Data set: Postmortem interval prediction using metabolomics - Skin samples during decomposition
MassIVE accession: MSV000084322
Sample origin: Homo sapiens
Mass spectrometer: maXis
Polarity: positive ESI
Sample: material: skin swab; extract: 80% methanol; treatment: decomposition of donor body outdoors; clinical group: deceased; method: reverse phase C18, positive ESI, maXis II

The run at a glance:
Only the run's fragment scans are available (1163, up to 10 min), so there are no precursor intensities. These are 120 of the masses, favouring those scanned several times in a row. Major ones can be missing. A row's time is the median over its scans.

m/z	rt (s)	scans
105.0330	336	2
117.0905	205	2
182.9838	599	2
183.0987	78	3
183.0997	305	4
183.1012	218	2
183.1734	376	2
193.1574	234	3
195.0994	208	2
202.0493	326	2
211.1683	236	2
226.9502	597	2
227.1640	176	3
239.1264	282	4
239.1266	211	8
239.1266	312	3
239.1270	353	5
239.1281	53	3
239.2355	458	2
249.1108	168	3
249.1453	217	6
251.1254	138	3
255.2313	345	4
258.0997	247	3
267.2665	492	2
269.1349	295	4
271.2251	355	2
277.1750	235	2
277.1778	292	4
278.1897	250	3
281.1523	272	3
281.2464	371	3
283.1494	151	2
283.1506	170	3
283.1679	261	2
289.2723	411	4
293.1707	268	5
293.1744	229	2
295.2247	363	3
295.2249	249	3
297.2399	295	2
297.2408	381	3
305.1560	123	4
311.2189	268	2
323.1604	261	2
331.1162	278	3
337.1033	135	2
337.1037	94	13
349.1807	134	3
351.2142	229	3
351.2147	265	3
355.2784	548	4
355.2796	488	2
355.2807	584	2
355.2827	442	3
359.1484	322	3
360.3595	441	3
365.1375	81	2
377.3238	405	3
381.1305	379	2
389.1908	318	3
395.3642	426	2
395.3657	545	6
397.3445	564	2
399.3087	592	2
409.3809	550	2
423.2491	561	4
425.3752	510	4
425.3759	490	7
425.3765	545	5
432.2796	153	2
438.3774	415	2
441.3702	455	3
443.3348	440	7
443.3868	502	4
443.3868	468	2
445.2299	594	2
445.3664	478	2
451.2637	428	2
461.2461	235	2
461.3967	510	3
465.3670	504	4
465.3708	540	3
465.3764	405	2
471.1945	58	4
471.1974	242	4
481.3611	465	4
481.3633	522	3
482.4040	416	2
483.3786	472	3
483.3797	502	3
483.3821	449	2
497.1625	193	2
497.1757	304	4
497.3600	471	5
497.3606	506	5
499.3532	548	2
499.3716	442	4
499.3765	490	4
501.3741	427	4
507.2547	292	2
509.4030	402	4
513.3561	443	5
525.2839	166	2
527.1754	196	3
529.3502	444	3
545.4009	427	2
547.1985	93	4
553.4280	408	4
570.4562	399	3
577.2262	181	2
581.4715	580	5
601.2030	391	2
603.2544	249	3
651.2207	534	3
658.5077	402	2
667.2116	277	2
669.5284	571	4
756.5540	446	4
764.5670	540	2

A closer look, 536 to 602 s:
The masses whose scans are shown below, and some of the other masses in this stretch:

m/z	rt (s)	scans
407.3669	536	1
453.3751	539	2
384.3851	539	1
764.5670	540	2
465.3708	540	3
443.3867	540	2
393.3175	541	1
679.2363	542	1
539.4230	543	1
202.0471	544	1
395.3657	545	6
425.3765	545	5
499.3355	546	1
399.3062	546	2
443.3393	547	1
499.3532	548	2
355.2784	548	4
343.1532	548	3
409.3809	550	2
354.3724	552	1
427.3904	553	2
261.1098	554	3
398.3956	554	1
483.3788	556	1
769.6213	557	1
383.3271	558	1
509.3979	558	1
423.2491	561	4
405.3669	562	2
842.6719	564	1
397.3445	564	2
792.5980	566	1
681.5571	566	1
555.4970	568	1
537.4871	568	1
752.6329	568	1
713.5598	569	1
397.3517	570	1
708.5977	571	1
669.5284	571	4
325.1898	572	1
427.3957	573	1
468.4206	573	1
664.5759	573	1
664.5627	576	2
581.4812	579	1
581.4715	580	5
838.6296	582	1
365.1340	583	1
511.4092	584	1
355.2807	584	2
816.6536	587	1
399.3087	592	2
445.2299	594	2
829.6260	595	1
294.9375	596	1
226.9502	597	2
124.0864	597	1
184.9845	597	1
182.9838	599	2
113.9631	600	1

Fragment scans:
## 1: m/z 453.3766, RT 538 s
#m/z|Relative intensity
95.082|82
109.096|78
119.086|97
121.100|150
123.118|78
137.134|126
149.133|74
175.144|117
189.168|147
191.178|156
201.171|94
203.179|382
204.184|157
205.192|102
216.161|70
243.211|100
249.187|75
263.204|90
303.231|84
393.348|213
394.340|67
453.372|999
Tentative composition C31H49O2+. A better scan would help confirm this.
Peak assignments: 119.086 C9H11+; 121.100 C9H13+; 123.118 C9H15+; 137.134 C10H17+; 149.133 C11H17+; 191.178 C14H23+; 203.179 C15H23+; 243.211 C18H27+; 249.187 C16H25O2+; 263.204 C17H27O2+; 303.231 C20H31O2+; 393.348 C29H45+ loss of C2H4O2; 453.372 precursor
Chance of each structure for C31H48O2 [M+H]+: COC(=O)C12CCC(C)(C)CC1C1=CCC3C4(C)CCC(=C(C)C)C4CCC3(C)C1(C)CC2: 0.16; COC(=O)C12CCC(C)(C)CC1C1=CCC3C4(C)CC=CC(C)(C)C4CCC3(C)C1(C)CC2: 0.11; COC(=O)C12CCC(C)(C)CC1C1=CCC3C4(C)CCC(C)C(C)=C4CCC3(C)C1(C)CC2: 0.04; COC(=O)C12CCC(C)(C)CC1C1=CCC3C4(C)CC=C(C(C)C)C4CCC3(C)C1(C)CC2: 0.03; none of these: 0.66

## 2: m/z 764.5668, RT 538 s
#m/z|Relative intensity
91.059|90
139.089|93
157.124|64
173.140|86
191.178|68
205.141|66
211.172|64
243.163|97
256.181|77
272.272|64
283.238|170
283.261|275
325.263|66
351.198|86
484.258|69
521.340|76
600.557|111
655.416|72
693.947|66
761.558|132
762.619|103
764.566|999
Tentatively the lipid HexCer 36:2;O3 (C42H79NO9, [M+Na]+). Another ion of the same compound would help confirm this.
Peak assignments: 157.124 C9H17O2+; 283.261 C18H35O2+; 521.340 C28H50NaO7+; 600.557 C36H74NO5+; 764.566 precursor

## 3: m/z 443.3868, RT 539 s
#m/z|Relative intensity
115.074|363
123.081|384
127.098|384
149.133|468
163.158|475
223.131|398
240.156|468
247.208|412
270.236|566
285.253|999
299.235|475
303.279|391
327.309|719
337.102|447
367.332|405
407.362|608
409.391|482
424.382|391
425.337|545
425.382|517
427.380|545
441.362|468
Tentative composition C30H51O2+. Some main peaks are unassigned, so the spectrum may be mixed.

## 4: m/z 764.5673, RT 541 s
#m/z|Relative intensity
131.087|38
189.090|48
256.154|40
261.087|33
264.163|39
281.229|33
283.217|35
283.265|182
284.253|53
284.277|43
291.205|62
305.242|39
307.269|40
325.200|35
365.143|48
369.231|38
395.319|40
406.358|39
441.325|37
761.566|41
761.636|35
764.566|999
Tentatively the lipid HexCer 36:2;O3 (C42H79NO9, [M+Na]+). Another ion of the same compound would help confirm this.
Peak assignments: 131.087 C10H11+; 281.229 C21H29+; 283.265 C18H35O2+; 305.242 C18H34NaO2+; 441.325 C25H45O6+; 764.566 precursor

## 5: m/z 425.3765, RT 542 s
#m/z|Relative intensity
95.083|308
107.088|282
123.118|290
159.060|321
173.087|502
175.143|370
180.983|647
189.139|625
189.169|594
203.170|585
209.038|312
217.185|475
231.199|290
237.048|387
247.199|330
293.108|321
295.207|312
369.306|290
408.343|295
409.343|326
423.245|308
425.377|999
Tentative composition C30H49O+. A better scan would help confirm this. Some main peaks are unassigned, so the spectrum may be mixed.

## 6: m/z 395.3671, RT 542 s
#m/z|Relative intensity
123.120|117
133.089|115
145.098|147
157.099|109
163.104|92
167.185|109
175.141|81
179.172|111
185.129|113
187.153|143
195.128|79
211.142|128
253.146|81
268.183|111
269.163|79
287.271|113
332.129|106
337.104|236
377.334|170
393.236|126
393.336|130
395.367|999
Tentative composition C29H47+. A better scan would help confirm this. Some main peaks are unassigned, so the spectrum may be mixed.

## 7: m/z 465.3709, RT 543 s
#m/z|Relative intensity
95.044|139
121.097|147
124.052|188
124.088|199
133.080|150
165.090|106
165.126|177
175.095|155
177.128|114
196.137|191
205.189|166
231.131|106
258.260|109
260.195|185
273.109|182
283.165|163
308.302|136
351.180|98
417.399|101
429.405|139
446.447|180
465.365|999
Tentative composition C30H50NaO2+. Another ion of the same compound would help confirm this.

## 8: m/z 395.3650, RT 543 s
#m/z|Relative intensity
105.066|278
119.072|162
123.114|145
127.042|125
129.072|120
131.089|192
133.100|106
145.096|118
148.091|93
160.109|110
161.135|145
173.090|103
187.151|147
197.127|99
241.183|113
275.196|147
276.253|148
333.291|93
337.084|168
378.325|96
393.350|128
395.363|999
Tentative composition C29H47+. A better scan would help confirm this. Some main peaks are unassigned, so the spectrum may be mixed.

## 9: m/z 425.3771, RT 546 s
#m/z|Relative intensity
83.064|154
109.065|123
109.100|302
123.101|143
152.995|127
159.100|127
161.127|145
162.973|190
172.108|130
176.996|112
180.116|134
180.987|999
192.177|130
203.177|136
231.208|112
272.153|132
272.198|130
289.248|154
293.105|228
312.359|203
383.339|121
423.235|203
Tentative composition C30H49O+. A better scan would help confirm this. Some main peaks are unassigned, so the spectrum may be mixed.

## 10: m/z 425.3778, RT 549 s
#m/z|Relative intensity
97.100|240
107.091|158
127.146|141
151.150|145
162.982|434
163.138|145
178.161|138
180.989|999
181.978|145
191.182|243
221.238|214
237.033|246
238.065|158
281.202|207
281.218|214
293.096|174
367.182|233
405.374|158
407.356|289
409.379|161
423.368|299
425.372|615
Mass differences fit HF to 405.374. Small ions: 97.100 C7H13+. Formula: undetermined. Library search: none.

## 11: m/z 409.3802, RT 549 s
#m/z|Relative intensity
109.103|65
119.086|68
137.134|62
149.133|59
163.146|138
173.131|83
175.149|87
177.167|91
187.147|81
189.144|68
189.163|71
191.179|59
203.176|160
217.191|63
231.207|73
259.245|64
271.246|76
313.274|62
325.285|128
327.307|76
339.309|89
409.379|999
Small ions: 149.133 C11H17+, 137.134 C10H17+, 119.086 C9H11+. Candidate ion formulas, none certain: C25H49N2O2+, score 0.16. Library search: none.

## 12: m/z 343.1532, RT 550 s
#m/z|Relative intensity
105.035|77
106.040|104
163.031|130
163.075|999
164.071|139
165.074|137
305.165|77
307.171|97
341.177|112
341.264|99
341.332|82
Likely Di(propylene glycol) dibenzoate, CC(COCC(C)OC(=O)c1ccccc1)OC(=O)c1ccccc1 (C20H22O5, [M+H]+). A better scan would help confirm this.
Peak assignments: 105.035 C7H5O+ benzoyl; 163.075 C10H11O2+ (piece *CC(C)OC(=O)c1ccccc1)
Chance of each structure for C20H22O5 [M+H]+: Di(propylene glycol) dibenzoate, CC(COCC(C)OC(=O)c1ccccc1)OC(=O)c1ccccc1: 0.78; 3-(3-benzoyloxypropoxy)propyl benzoate, O=C(OCCCOCCCOC(=O)c1ccccc1)c1ccccc1: 0.04; 2-(2-benzoyloxypropoxy)propyl benzoate, CC(COC(=O)c1ccccc1)OCC(C)OC(=O)c1ccccc1: 0.03; none of these: 0.15

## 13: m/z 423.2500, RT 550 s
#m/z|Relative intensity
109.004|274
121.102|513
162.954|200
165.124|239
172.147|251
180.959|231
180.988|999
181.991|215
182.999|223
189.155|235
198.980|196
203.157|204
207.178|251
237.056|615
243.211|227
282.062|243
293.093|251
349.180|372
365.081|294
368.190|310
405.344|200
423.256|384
C20H40O7P+; most likely C20H39O7P as [M+H]+. No structure assigned.

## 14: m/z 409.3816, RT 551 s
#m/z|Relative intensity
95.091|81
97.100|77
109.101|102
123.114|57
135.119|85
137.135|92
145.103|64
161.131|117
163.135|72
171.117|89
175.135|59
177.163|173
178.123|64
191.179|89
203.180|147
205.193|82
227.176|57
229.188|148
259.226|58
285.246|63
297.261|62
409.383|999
Tentative composition C30H49+. Another ion of the same compound would help confirm this.

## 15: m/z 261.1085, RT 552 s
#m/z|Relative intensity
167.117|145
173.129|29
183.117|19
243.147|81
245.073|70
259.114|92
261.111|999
The ion is C13H18NaO4+. Another ion of the same compound would help confirm this.

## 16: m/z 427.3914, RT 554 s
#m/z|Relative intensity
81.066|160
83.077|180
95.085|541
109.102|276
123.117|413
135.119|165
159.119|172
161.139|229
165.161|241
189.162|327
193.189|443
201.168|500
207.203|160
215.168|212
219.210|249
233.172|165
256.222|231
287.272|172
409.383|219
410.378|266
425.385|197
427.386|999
Mass differences fit H2O to 409.383. Small ions: 161.139 C6H17N4O+, 109.102 C8H13+. Formula: undetermined. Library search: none.

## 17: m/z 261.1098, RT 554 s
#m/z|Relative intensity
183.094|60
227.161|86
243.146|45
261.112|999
The ion is C13H18NaO4+. Another ion of the same compound would help confirm this.

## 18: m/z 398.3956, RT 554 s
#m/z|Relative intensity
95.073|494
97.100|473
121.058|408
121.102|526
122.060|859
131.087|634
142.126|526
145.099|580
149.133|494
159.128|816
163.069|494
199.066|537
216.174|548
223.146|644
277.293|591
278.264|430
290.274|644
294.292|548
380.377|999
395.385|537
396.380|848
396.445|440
Small ions: 149.133 C11H17+, 121.102 C9H13+, 97.100 C7H13+. Formula: undetermined. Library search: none.

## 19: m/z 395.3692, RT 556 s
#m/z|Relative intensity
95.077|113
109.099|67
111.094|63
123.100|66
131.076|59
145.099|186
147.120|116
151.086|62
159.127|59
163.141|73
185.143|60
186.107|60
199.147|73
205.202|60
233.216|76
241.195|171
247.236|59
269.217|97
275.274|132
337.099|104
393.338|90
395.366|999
Tentative composition C29H47+. A better scan would help confirm this.

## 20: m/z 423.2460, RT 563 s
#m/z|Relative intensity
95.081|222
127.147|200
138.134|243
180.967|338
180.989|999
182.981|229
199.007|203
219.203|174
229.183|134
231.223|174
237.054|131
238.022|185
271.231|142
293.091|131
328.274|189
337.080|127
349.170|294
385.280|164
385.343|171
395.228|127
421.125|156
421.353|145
Tentative composition C20H40O7P+. A better scan would help confirm this. Some main peaks are unassigned, so the spectrum may be mixed.

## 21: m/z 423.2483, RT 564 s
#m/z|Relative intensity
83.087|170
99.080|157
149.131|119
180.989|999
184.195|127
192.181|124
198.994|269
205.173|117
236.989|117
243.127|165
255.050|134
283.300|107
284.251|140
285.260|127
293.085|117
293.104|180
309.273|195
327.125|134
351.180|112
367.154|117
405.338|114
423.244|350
Tentative composition C20H40O7P+. A better scan would help confirm this.

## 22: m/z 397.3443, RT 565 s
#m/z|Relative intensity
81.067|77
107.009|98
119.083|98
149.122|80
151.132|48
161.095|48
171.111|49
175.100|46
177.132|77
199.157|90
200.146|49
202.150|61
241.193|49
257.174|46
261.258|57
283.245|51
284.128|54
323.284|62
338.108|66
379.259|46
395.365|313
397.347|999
Tentative composition C28H45O+. A better scan would help confirm this.

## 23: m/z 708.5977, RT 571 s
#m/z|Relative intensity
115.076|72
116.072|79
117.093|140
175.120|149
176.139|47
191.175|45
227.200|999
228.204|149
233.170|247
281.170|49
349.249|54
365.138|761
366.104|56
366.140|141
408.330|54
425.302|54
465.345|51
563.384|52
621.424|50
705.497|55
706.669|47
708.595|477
Small ions: 117.093 C6H13O2+, 116.072 C5H10NO2+. Formula: undetermined. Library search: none.

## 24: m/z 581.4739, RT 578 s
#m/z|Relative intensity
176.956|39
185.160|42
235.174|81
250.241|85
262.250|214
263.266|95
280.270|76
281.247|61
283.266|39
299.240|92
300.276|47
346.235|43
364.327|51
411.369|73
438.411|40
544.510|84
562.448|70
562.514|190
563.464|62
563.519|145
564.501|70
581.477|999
Mass differences fit H2O to 563.464. Formula: undetermined. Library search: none.

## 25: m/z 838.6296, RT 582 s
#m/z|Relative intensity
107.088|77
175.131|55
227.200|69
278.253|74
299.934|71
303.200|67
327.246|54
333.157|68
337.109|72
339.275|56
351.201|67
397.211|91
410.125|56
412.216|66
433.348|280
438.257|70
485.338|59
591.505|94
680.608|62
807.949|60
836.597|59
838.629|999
Tentatively the lipid HexCer 40:1;O4 (C46H89NO10, [M+Na]+). Another ion of the same compound would help confirm this.
Peak assignments: 227.200 C14H27O2+; 351.201 C16H31O8+; 838.629 precursor

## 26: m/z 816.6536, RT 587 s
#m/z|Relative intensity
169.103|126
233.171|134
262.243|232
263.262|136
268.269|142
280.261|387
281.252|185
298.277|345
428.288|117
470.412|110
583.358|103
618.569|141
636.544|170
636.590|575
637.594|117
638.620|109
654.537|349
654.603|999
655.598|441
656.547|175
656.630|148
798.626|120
Elutes with scan 25, and together they fit one molecule, C46H89NO10, as [M+Na]+ there and [M+H]+ here. Likely the lipid HexCer 40:1;O4 (C46H89NO10, [M+H]+).
Peak assignments: 280.261 C18H34NO+; 298.277 C18H36NO2+; 428.288 C19H42NO9+; 618.569 C36H76NO6+; 636.544 C35H74NO8+; 636.590 C40H78NO4+; 638.620 C44H80NO+; 654.537 C38H72NO7+; 654.603 C40H80NO5+; 655.598 C44H79O3+; 656.547 C38H74NO7+; 656.630 C44H82NO2+

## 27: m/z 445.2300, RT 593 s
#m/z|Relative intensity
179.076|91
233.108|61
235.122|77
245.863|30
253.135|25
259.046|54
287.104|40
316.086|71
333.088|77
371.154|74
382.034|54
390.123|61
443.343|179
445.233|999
Tentative composition C20H39NaO7P+. A better scan would help confirm this.

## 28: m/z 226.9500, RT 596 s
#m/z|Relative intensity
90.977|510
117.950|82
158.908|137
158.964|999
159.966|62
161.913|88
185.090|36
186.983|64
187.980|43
Reads as salt cluster ion.

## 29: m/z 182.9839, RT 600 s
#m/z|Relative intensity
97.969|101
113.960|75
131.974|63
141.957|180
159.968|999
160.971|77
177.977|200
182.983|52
Reads as inorganic or metal-containing ion.

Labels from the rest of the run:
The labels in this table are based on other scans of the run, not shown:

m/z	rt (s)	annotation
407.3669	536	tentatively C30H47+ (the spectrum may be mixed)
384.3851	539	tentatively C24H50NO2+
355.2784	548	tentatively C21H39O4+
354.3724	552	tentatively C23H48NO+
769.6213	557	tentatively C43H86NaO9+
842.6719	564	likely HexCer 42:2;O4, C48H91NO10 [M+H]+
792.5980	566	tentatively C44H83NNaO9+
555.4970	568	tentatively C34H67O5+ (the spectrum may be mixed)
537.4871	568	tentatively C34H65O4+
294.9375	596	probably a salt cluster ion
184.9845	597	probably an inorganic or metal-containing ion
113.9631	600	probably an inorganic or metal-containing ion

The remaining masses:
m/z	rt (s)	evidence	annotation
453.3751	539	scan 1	tentatively C31H49O2+
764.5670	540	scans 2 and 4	tentatively HexCer 36:2;O3, C42H79NO9 [M+Na]+
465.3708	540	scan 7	tentatively C30H50NaO2+
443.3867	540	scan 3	tentatively C30H51O2+ (the spectrum may be mixed)
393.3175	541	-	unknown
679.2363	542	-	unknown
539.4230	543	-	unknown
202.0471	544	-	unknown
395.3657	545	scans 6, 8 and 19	tentatively C29H47+ (the spectrum may be mixed)
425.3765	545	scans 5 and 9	tentatively C30H49O+ (the spectrum may be mixed)
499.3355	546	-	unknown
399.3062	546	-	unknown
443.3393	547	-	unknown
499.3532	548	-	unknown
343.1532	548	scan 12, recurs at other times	likely Di(propylene glycol) dibenzoate, C20H22O5 [M+H]+, usually a lab contaminant (perhaps background, or a peak's tail)
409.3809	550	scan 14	tentatively C30H49+
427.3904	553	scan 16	unknown
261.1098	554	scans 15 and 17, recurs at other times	probably C13H18NaO4+ (perhaps background, or a peak's tail)
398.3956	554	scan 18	unknown
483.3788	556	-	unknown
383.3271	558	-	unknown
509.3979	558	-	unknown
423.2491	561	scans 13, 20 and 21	probably C20H39O7P [M+H]+
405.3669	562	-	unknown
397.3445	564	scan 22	tentatively C28H45O+
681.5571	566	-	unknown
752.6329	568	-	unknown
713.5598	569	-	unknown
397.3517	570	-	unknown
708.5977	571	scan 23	unknown
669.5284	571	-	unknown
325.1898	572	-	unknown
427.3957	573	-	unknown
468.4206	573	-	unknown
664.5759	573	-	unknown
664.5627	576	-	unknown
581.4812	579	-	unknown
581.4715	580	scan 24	unknown
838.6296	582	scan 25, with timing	probably [M+Na]+ of the molecule that gives 816.6536 (likely HexCer 40:1;O4)
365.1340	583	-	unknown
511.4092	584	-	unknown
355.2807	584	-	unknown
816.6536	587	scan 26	likely HexCer 40:1;O4, C46H89NO10 [M+H]+
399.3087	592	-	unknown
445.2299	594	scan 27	tentatively C20H39NaO7P+
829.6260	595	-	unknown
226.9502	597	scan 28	probably a salt cluster ion
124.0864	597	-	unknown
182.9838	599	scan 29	probably an inorganic or metal-containing ion

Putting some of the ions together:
- At 587 s, 2 masses probably come from one molecule, likely HexCer 40:1;O4 (C46H89NO10): 816.6536 [M+H]+ and 838.6296 [M+Na]+.